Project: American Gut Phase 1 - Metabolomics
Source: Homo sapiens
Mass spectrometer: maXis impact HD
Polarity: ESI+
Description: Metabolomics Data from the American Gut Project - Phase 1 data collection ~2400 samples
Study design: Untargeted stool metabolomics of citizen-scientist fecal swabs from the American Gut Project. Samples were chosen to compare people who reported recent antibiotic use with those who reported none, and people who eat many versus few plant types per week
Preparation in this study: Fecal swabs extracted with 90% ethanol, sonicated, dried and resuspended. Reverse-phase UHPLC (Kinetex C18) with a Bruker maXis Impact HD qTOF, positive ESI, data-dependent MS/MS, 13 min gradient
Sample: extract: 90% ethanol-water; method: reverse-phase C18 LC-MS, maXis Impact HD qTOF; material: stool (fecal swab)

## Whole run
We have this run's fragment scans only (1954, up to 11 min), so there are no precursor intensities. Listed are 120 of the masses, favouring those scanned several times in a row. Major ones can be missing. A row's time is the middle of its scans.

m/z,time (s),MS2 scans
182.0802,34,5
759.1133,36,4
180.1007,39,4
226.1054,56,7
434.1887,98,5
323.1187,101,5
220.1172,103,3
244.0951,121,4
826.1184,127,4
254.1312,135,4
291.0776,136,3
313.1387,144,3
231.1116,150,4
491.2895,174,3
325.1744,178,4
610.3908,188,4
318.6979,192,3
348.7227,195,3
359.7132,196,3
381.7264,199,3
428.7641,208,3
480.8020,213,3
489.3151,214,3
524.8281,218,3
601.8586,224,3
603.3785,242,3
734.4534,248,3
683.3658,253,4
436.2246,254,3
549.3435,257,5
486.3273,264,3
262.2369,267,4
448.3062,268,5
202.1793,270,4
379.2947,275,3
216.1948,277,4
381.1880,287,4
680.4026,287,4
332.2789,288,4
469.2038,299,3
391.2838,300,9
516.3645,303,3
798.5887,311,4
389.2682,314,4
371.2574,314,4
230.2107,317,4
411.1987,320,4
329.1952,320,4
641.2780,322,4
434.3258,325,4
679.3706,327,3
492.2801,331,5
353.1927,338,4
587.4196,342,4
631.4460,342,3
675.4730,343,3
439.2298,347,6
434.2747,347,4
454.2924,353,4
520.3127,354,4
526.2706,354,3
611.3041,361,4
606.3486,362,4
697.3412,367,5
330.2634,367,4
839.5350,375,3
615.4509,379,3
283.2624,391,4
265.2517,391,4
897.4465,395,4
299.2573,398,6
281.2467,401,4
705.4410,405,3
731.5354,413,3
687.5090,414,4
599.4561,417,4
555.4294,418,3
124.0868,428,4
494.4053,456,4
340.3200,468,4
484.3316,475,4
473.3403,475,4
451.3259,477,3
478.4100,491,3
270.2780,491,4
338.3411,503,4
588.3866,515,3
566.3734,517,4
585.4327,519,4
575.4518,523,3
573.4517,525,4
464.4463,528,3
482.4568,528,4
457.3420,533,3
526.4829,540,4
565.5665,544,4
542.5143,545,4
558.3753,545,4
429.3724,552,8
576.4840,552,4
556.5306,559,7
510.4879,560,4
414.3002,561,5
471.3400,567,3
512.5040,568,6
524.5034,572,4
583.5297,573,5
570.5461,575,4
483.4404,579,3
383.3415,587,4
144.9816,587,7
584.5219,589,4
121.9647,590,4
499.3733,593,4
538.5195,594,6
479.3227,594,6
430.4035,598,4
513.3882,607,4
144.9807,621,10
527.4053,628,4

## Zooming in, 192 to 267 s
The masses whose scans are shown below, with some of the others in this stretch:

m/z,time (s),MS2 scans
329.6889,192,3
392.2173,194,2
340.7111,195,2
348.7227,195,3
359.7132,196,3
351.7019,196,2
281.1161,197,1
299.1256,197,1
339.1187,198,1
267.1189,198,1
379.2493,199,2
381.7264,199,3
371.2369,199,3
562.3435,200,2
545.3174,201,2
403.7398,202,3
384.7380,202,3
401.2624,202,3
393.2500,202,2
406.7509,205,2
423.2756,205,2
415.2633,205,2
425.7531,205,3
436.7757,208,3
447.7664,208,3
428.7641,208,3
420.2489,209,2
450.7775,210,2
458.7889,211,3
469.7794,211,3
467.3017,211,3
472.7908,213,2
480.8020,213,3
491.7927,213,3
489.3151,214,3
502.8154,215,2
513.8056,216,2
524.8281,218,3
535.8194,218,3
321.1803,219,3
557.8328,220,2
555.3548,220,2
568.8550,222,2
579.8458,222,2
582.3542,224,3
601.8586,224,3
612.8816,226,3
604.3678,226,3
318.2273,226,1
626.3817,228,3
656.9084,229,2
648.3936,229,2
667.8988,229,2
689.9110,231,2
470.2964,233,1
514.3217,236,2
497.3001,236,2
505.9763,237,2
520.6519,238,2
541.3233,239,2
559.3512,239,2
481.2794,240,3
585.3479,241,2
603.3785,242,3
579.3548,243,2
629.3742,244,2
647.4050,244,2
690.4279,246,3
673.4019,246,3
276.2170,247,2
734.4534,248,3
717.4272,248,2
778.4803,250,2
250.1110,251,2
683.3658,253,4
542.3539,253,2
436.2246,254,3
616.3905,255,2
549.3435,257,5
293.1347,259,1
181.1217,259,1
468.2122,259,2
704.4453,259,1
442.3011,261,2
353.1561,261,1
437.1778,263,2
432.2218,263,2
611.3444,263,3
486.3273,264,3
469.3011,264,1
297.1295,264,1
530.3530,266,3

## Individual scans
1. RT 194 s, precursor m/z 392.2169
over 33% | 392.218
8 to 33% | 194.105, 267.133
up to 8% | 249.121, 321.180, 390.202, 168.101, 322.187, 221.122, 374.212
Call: Formula candidates: C20H30N3O5+ 0.13.

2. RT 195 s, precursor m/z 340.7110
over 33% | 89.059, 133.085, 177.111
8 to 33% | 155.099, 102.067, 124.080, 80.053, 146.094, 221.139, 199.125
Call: Low-mass fragments fit 89.059 C4H9O2+.

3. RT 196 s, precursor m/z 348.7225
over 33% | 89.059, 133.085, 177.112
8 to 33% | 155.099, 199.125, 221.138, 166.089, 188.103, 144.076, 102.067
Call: Low-mass fragments fit 89.059 C4H9O2+.

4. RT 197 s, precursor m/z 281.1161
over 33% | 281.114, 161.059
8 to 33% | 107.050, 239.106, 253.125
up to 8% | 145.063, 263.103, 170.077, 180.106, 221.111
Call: Ion formula C18H17O3+; adduct and structure open.

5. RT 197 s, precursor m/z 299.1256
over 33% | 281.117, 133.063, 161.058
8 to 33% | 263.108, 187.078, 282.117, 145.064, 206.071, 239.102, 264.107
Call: Tentative composition C18H19O4+. (p = 0.89).
Possible structures for C18H18O4 [M+H]+ (probability):
Enterolactone, O=C1OCC(Cc2cccc(O)c2)C1Cc1cccc(O)c1, p=0.35
something else, p=0.65
Fragment ions:
133.063: C9H9O+
145.064: C10H9O+
161.058: C10H9O2+
206.071: C15H10O+•
281.117: C18H17O3+ (loss of H2O)

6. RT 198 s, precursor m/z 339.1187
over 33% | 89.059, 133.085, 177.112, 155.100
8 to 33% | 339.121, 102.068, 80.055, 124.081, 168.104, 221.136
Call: Ion formula C18H20NaO5+; adduct and structure open. Another ion of the same compound would help confirm this.

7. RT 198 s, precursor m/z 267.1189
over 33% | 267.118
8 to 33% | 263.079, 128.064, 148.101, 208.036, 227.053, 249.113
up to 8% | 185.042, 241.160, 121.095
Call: Tentative composition C12H20NaO5+. Another ion of the same compound would help confirm this.

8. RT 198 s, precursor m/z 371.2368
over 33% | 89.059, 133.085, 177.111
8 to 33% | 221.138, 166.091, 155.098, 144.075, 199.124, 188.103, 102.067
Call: Low-mass fragments fit 144.075 C5H10N3O2+, 89.059 C4H9O2+.

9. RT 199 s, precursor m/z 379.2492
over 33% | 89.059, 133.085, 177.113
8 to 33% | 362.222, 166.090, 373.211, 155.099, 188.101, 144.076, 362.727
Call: Tentative composition C22H35O5+. A better scan would help confirm this.

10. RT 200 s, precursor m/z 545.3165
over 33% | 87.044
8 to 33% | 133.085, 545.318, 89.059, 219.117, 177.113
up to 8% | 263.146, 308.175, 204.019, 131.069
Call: Tentative composition C24H49O13+. (p = 0.68).
Fragment ions:
87.044: C4H7O2+
89.059: C4H9O2+
131.069: C6H11O3+
133.085: C6H13O3+
219.117: C17H15+
263.146: C12H23O6+
545.318: C24H49O13+ (precursor)

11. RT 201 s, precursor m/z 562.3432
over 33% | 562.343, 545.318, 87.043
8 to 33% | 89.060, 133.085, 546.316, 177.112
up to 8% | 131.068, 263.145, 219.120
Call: Likely formula C24H48O13 ([M+NH4]+, ion C24H52NO13+). (p = 0.97). Likely class: Organooxygen compounds.
Possible structures for C24H48O13 [M+NH4]+ (probability):
CC(=O)OCCOCCOCCOCCOCCOCCOCCOCCOCCOCCOCCO (in silico), p=0.21
something else, p=0.79
Fragment ions:
87.043: C4H7O2+
89.060: C4H9O2+
131.068: C6H11O3+
133.085: C6H13O3+
177.112: C8H17O4+
219.120: C10H19O5+
562.343: C24H52NO13+ (precursor)

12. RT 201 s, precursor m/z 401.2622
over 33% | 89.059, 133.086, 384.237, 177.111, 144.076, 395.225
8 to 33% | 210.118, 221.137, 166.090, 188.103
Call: Tentative composition C20H37N2O6+. A better scan would help confirm this. (p = 0.66).
Fragment ions:
89.059: C4H9O2+
133.086: C6H13O3+
177.111: C8H17O4+
221.137: C10H21O5+
384.237: C20H34NO6+ (loss of NH3)

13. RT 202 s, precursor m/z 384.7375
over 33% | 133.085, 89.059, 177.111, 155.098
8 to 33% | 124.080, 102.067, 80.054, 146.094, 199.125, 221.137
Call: Low-mass fragments fit 89.059 C4H9O2+.

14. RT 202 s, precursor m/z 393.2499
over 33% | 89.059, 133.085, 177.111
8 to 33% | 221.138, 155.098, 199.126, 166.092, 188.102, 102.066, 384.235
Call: Low-mass fragments fit 89.059 C4H9O2+.

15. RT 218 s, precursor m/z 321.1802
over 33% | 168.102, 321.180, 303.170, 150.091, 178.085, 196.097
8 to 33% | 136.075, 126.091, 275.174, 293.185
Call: Ion formula C17H25N2O4+; adduct and structure open. (p = 1.00).
Fragment ions:
126.091: C7H12NO+
136.075: C8H10NO+
150.091: C9H12NO+
168.102: C9H14NO2+
178.085: C10H12NO2+
196.097: C10H14NO3+
275.174: C16H23N2O2+ (loss of CH2O2)
293.185: C16H25N2O3+ (loss of CO)
303.170: C17H23N2O3+ (loss of H2O)
321.180: C17H25N2O4+ (precursor)

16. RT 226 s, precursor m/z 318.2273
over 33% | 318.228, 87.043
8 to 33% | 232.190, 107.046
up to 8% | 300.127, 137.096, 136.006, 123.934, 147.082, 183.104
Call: Formula candidates: C16H32NO5+ 0.23. Low-mass fragments fit 87.043 C4H7O2+.

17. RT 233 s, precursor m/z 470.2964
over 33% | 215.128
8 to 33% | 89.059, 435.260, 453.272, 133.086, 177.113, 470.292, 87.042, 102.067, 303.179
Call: Ion formula C21H44NO10+; adduct and structure open. (p = 0.95).
Fragment ions:
89.059: C4H9O2+
133.086: C6H13O3+
177.113: C11H15NO+•
215.128: C11H19O4+
470.292: C21H44NO10+ (precursor)

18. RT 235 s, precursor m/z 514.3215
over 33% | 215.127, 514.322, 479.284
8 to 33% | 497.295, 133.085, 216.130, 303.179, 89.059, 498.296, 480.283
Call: Likely formula C23H44O11 ([M+NH4]+, ion C23H48NO11+). (p = 0.94).
Possible structures for C23H44O11 [M+NH4]+ (probability):
O=C(O)CCCCCCCC(=O)OCCOCCOCCOCCOCCOCCOCCO (in silico), p=0.20
something else, p=0.80
Fragment ions:
89.059: C4H9O2+
133.085: C6H13O3+
215.127: C11H19O4+
479.284: C23H43O10+ (loss of H2O + NH3)
497.295: C23H45O11+ (loss of NH3)
514.322: C23H48NO11+ (precursor)

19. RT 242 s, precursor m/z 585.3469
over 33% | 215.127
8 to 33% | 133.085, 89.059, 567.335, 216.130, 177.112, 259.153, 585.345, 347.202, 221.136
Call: Likely formula C27H52O13 ([M+H]+, ion C27H53O13+). (p = 0.92).
Possible structures for C27H52O13 [M+H]+ (probability):
O=C(O)CCCCCCCC(=O)OCCOCCOCCOCCOCCOCCOCCOCCOCCO (in silico), p=0.17
O=C(CCCCCCCC(=O)OCCOCCOCCOCCOCCO)OCCOCCOCCOCCO (in silico), p=0.04
something else, p=0.79
Fragment ions:
89.059: C4H9O2+
133.085: C6H13O3+
215.127: C11H19O4+
221.136: C10H21O5+
259.153: C13H23O5+
347.202: C17H31O7+
567.335: C27H51O12+ (loss of H2O)
585.345: C27H53O13+ (precursor)

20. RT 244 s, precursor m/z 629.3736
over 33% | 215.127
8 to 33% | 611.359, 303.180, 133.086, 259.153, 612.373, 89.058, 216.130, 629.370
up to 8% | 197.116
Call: Likely formula C29H56O14 ([M+H]+, ion C29H57O14+). (p = 0.95).
Possible structures for C29H56O14 [M+H]+ (probability):
O=C(O)CCCCCCCC(=O)OCCOCCOCCOCCOCCOCCOCCOCCOCCOCCO (in silico), p=0.20
something else, p=0.80
Fragment ions:
89.058: C4H9O2+
133.086: C6H13O3+
197.116: C11H17O3+
215.127: C11H19O4+
259.153: C13H23O5+
303.180: C15H27O6+
611.359: C29H55O13+ (loss of H2O)
629.370: C29H57O14+ (precursor)

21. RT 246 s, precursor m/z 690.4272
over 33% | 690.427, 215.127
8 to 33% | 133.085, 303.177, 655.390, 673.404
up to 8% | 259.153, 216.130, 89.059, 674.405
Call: Likely formula C31H60O15 ([M+NH4]+, ion C31H64NO15+). (p = 0.93).
Possible structures for C31H60O15 [M+NH4]+ (probability):
O=C(O)CCCCCCCC(=O)OCCOCCOCCOCCOCCOCCOCCOCCOCCOCCOCCO (in silico), p=0.19
something else, p=0.81
Fragment ions:
89.059: C4H9O2+
133.085: C6H13O3+
215.127: C11H19O4+
259.153: C13H23O5+
303.177: C15H27O6+
655.390: C31H59O14+ (loss of H2O + NH3)
690.427: C31H64NO15+ (precursor)

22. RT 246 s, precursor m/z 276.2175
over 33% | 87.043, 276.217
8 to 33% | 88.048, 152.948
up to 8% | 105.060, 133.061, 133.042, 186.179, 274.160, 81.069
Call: Formula candidates: C14H30NO4+ 0.21. Low-mass fragments fit 87.043 C4H7O2+.

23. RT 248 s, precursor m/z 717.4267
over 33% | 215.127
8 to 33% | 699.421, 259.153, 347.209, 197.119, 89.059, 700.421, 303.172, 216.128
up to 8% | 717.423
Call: Likely formula C33H64O16 ([M+H]+, ion C33H65O16+). (p = 0.94).
Possible structures for C33H64O16 [M+H]+ (probability):
O=C(O)CCCCCCCC(=O)OCCOCCOCCOCCOCCOCCOCCOCCOCCOCCOCCOCCO (in silico), p=0.21
something else, p=0.79
Fragment ions:
89.059: C4H9O2+
215.127: C11H19O4+
259.153: C13H23O5+
303.172: C22H23O+
717.423: C33H65O16+ (precursor)

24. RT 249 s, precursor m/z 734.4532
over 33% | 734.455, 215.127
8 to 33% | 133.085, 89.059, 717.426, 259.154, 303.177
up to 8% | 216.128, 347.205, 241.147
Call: Comes out with scan 23, and the two masses fit one molecule, C33H64O16, as [M+H]+ there and [M+NH4]+ here. The ion is then C33H68NO16+.
Possible structures for C33H64O16 [M+NH4]+ (probability):
O=C(O)CCCCCCCC(=O)OCCOCCOCCOCCOCCOCCOCCOCCOCCOCCOCCOCCO (in silico), p=0.19
something else, p=0.81
Fragment ions:
89.059: C4H9O2+
133.085: C6H13O3+
215.127: C11H19O4+
259.154: C13H23O5+
303.177: C15H27O6+
347.205: C17H31O7+
717.426: C33H65O16+ (loss of NH3)
734.455: C33H68NO16+ (precursor)

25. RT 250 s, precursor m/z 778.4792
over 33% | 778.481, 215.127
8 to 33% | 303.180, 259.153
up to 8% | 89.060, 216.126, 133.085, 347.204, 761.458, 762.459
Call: Likely formula C35H68O17 ([M+NH4]+, ion C35H72NO17+). (p = 0.94).
Possible structures for C35H68O17 [M+NH4]+ (probability):
O=C(O)CCCCCCCC(=O)OCCOCCOCCOCCOCCOCCOCCOCCOCCOCCOCCOCCOCCO (in silico), p=0.20
something else, p=0.80
Fragment ions:
89.060: C4H9O2+
133.085: C6H13O3+
215.127: C11H19O4+
259.153: C13H23O5+
303.180: C15H27O6+
347.204: C17H31O7+
778.481: C35H72NO17+ (precursor)

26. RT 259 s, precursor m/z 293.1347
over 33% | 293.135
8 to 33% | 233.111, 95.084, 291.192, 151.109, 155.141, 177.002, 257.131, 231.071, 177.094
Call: Tentative composition C14H22NaO5+.

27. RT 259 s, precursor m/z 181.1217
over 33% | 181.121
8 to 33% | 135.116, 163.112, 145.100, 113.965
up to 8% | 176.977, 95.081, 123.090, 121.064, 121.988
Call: Tentatively Dihydroactinidiolide, CC1(C)CCCC2(C)OC(=O)C=C12 (C11H16O2, [M+H]+). (p = 0.52).
Possible structures for C11H16O2 [M+H]+ (probability):
Dihydroactinidiolide, CC1(C)CCCC2(C)OC(=O)C=C12, p=0.52
6-methyl-3-methylidene-1-oxaspiro[4.5]decan-2-one, C=C1CC2(CCCCC2C)OC1=O, p=0.10
4-cyclohexyl-3-ethylideneoxetan-2-one, CC=C1C(=O)OC1C1CCCCC1, p=0.05
something else, p=0.33
Fragment ions:
121.064: C8H9O+ (loss of C3H8O)
135.116: C10H15+ (loss of CH2O2)
145.100: C11H13+ (loss of 2 H2O)
163.112: C11H15O+ (loss of H2O)
181.121: C11H17O2+ (precursor)

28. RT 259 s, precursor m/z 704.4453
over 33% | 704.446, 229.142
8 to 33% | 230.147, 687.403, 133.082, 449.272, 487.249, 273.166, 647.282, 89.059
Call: Low-mass fragments fit 89.059 C4H9O2+.

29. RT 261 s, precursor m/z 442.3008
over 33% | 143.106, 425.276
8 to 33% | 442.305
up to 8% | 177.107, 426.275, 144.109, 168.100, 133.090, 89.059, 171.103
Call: Unknown.

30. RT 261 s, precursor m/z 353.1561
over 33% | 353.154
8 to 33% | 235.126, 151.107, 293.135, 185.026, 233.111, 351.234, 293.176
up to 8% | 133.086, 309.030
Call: Tentative composition C16H26NaO7+.

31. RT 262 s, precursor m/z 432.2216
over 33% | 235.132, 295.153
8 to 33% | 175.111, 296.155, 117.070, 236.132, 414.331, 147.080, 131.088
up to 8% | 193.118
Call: Likely formula C20H30O9 ([M+NH4]+, ion C20H34NO9+). (p = 0.91). Likely class: Carboxylic acids and derivatives.
Possible structures for C20H30O9 [M+NH4]+ (probability):
C=C(CCOC(C)=O)CC1CC(OC(C)=O)C(OC(C)=O)C(CCOC(C)=O)O1, p=0.13
CC(=O)OC(C)C(OC(C)=O)C(OC(C)=O)C(CCC1CCCC1=O)OC(C)=O (in silico), p=0.03
something else, p=0.84
Fragment ions:
117.070: C9H9+
147.080: C10H11O+
175.111: C12H15O+
235.132: C14H19O3+
295.153: C16H23O5+

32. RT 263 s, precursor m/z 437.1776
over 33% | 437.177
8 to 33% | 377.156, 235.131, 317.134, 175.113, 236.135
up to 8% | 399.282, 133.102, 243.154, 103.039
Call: Elutes with scan 31, and together they fit one molecule, C20H30O9, as [M+NH4]+ there and [M+Na]+ here. That would make the ion C20H30NaO9+.
Fragment ions:
103.039: C4H7O3+
235.131: C14H19O3+
243.154: C11H24NaO4+
317.134: C16H22NaO5+
377.156: C18H26NaO7+ (loss of C2H4O2)
437.177: C20H30NaO9+ (precursor)

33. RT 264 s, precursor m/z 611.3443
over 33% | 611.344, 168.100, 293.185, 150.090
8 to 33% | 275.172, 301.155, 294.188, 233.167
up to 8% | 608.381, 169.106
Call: Likely formula C33H46N4O7 ([M+H]+, ion C33H47N4O7+). (p = 0.78). Likely class: Tetrapyrroles and derivatives.
Fragment ions:
150.090: C9H12NO+
168.100: C7H12N4O+•
275.172: C16H23N2O2+
293.185: C16H25N2O3+
611.344: C33H47N4O7+ (precursor)

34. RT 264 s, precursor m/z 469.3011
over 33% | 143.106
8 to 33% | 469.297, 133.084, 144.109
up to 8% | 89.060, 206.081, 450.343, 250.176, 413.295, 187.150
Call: Tentative composition C22H45O10+. A better scan would help confirm this. (p = 0.80).
Fragment ions:
89.060: C4H9O2+
133.084: C6H13O3+
143.106: C8H15O2+

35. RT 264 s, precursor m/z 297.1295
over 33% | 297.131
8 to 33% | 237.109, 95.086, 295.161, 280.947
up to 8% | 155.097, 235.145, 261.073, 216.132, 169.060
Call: Tentative composition C13H22NaO6+.

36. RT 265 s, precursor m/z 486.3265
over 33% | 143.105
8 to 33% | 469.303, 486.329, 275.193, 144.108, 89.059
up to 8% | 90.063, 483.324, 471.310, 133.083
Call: Likely formula C22H44O10 ([M+NH4]+, ion C22H48NO10+). A better scan would help confirm this. (p = 0.93).
Possible structures for C22H44O10 [M+NH4]+ (probability):
CCCCCC(=O)OCCOCCOCCOCCOCCOCCOCCOCCO, p=0.41
something else, p=0.59
Fragment ions:
89.059: C4H9O2+
143.105: C8H15O2+
486.329: C22H48NO10+ (precursor)

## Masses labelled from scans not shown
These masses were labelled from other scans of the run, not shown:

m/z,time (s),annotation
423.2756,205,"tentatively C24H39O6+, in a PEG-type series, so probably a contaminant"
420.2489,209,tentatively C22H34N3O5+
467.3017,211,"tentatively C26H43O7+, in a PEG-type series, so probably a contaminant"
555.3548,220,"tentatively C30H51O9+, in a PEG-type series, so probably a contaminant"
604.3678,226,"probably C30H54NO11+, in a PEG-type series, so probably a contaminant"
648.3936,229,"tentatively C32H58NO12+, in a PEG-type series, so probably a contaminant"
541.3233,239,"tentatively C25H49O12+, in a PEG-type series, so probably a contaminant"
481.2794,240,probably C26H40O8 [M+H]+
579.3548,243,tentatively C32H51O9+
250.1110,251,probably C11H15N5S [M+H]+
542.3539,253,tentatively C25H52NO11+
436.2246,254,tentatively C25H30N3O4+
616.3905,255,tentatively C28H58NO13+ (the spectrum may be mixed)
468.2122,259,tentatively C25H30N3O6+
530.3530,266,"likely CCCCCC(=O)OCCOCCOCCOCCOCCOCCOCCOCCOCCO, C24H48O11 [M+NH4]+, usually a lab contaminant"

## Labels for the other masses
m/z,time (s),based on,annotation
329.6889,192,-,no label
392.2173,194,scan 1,no label
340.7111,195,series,"likely a PEG-type polymer or detergent, one of a series 44.026 Da apart in neutral mass"
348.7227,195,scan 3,no label
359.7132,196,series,"likely a PEG-type polymer or detergent, one of a series 44.026 Da apart in neutral mass"
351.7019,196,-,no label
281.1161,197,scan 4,probably C18H17O3+
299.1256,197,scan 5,tentatively C18H19O4+
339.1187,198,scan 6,probably C18H20NaO5+
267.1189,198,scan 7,tentatively C12H20NaO5+
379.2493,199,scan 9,"tentatively C22H35O5+, in a PEG-type series, so probably a contaminant"
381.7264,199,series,"likely a PEG-type polymer or detergent, one of a series 44.026 Da apart in neutral mass"
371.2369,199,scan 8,no label
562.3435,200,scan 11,"probably C24H48O13 [M+NH4]+, in a PEG-type series, so probably a contaminant"
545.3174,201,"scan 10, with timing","probably [M+H]+ of the molecule that gives 562.3435 (C24H48O13), in a PEG-type series, so probably a contaminant"
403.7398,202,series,"likely a PEG-type polymer or detergent, one of a series 44.026 Da apart in neutral mass"
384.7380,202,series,"likely a PEG-type polymer or detergent, one of a series 44.026 Da apart in neutral mass"
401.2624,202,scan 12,tentatively C20H37N2O6+
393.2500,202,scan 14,no label
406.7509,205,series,"likely a PEG-type polymer or detergent, one of a series 44.026 Da apart in neutral mass"
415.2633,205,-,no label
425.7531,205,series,"likely a PEG-type polymer or detergent, one of a series 44.026 Da apart in neutral mass"
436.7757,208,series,"likely a PEG-type polymer or detergent, one of a series 44.026 Da apart in neutral mass"
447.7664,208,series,"likely a PEG-type polymer or detergent, one of a series 44.026 Da apart in neutral mass"
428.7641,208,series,"likely a PEG-type polymer or detergent, one of a series 44.026 Da apart in neutral mass"
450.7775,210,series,"likely a PEG-type polymer or detergent, one of a series 44.026 Da apart in neutral mass"
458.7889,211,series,"likely a PEG-type polymer or detergent, one of a series 44.026 Da apart in neutral mass"
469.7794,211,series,"likely a PEG-type polymer or detergent, one of a series 44.026 Da apart in neutral mass"
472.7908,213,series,"likely a PEG-type polymer or detergent, one of a series 44.026 Da apart in neutral mass"
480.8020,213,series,"likely a PEG-type polymer or detergent, one of a series 44.026 Da apart in neutral mass"
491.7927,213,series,"likely a PEG-type polymer or detergent, one of a series 44.026 Da apart in neutral mass"
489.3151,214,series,"likely a PEG-type polymer or detergent, one of a series 44.026 Da apart in neutral mass"
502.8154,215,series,"likely a PEG-type polymer or detergent, one of a series 44.026 Da apart in neutral mass"
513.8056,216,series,"likely a PEG-type polymer or detergent, one of a series 44.026 Da apart in neutral mass"
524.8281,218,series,"likely a PEG-type polymer or detergent, one of a series 44.026 Da apart in neutral mass"
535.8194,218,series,"likely a PEG-type polymer or detergent, one of a series 44.026 Da apart in neutral mass"
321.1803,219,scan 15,C17H25N2O4+
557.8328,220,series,"likely a PEG-type polymer or detergent, one of a series 44.026 Da apart in neutral mass"
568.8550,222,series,"likely a PEG-type polymer or detergent, one of a series 44.026 Da apart in neutral mass"
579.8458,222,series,"likely a PEG-type polymer or detergent, one of a series 44.026 Da apart in neutral mass"
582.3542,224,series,"likely a PEG-type polymer or detergent, one of a series 44.026 Da apart in neutral mass"
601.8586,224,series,"likely a PEG-type polymer or detergent, one of a series 44.026 Da apart in neutral mass"
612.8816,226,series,"likely a PEG-type polymer or detergent, one of a series 44.026 Da apart in neutral mass"
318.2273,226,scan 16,no label
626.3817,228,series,"likely a PEG-type polymer or detergent, one of a series 44.026 Da apart in neutral mass"
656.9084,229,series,"likely a PEG-type polymer or detergent, one of a series 44.026 Da apart in neutral mass"
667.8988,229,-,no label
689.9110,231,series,"likely a PEG-type polymer or detergent, one of a series 44.026 Da apart in neutral mass"
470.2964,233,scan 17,C21H44NO10+
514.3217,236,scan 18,probably C23H44O11 [M+NH4]+
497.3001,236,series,"likely a PEG-type polymer or detergent, one of a series 44.026 Da apart in neutral mass"
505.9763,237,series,"likely a PEG-type polymer or detergent, one of a series 44.026 Da apart in neutral mass"
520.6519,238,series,"likely a PEG-type polymer or detergent, one of a series 44.026 Da apart in neutral mass"
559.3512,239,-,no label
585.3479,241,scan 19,"probably C27H52O13 [M+H]+, in a PEG-type series, so probably a contaminant"
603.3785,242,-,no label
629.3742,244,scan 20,"probably C29H56O14 [M+H]+, in a PEG-type series, so probably a contaminant"
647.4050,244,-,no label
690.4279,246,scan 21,"probably C31H60O15 [M+NH4]+, in a PEG-type series, so probably a contaminant"
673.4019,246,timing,"probably [M+H]+ of the molecule that gives 690.4279 (C31H60O15), in a PEG-type series, so probably a contaminant"
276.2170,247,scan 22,no label
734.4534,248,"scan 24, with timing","probably [M+NH4]+ of the molecule that gives 717.4272 (C33H64O16), in a PEG-type series, so probably a contaminant"
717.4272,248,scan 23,"probably C33H64O16 [M+H]+, in a PEG-type series, so probably a contaminant"
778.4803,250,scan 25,"probably C35H68O17 [M+NH4]+, in a PEG-type series, so probably a contaminant"
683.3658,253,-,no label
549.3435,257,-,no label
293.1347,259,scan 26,tentatively C14H22NaO5+
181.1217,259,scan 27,"tentatively Dihydroactinidiolide, C11H16O2 [M+H]+"
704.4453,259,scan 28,no label
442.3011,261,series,"likely a PEG-type polymer or detergent, one of a series 44.026 Da apart in neutral mass"
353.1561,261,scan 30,tentatively C16H26NaO7+
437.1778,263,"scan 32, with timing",probably [M+Na]+ of the molecule that gives 432.2218 (C20H30O9)
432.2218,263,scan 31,probably C20H30O9 [M+NH4]+
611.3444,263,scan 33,probably C33H46N4O7 [M+H]+
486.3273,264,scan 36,"probably C22H44O10 [M+NH4]+, in a PEG-type series, so probably a contaminant"
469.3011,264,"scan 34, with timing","probably [M+H]+ of the molecule that gives 486.3273 (C22H44O10), in a PEG-type series, so probably a contaminant"
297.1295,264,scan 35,tentatively C13H22NaO6+

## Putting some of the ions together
- At 200 s, 2 masses probably come from one molecule, C24H48O13, in a PEG-type series, so probably a contaminant: 562.3435 [M+NH4]+ and 545.3174 [M+H]+.
- At 246 s, 2 masses probably come from one molecule, C31H60O15, in a PEG-type series, so probably a contaminant: 690.4279 [M+NH4]+ and 673.4019 [M+H]+.
- At 248 s, 2 masses probably come from one molecule, C33H64O16, in a PEG-type series, so probably a contaminant: 717.4272 [M+H]+ and 734.4534 [M+NH4]+.
- At 263 s, 2 masses probably come from one molecule, C20H30O9: 432.2218 [M+NH4]+ and 437.1778 [M+Na]+.
- At 264 s, 2 masses probably come from one molecule, C22H44O10, in a PEG-type series, so probably a contaminant: 486.3273 [M+NH4]+ and 469.3011 [M+H]+.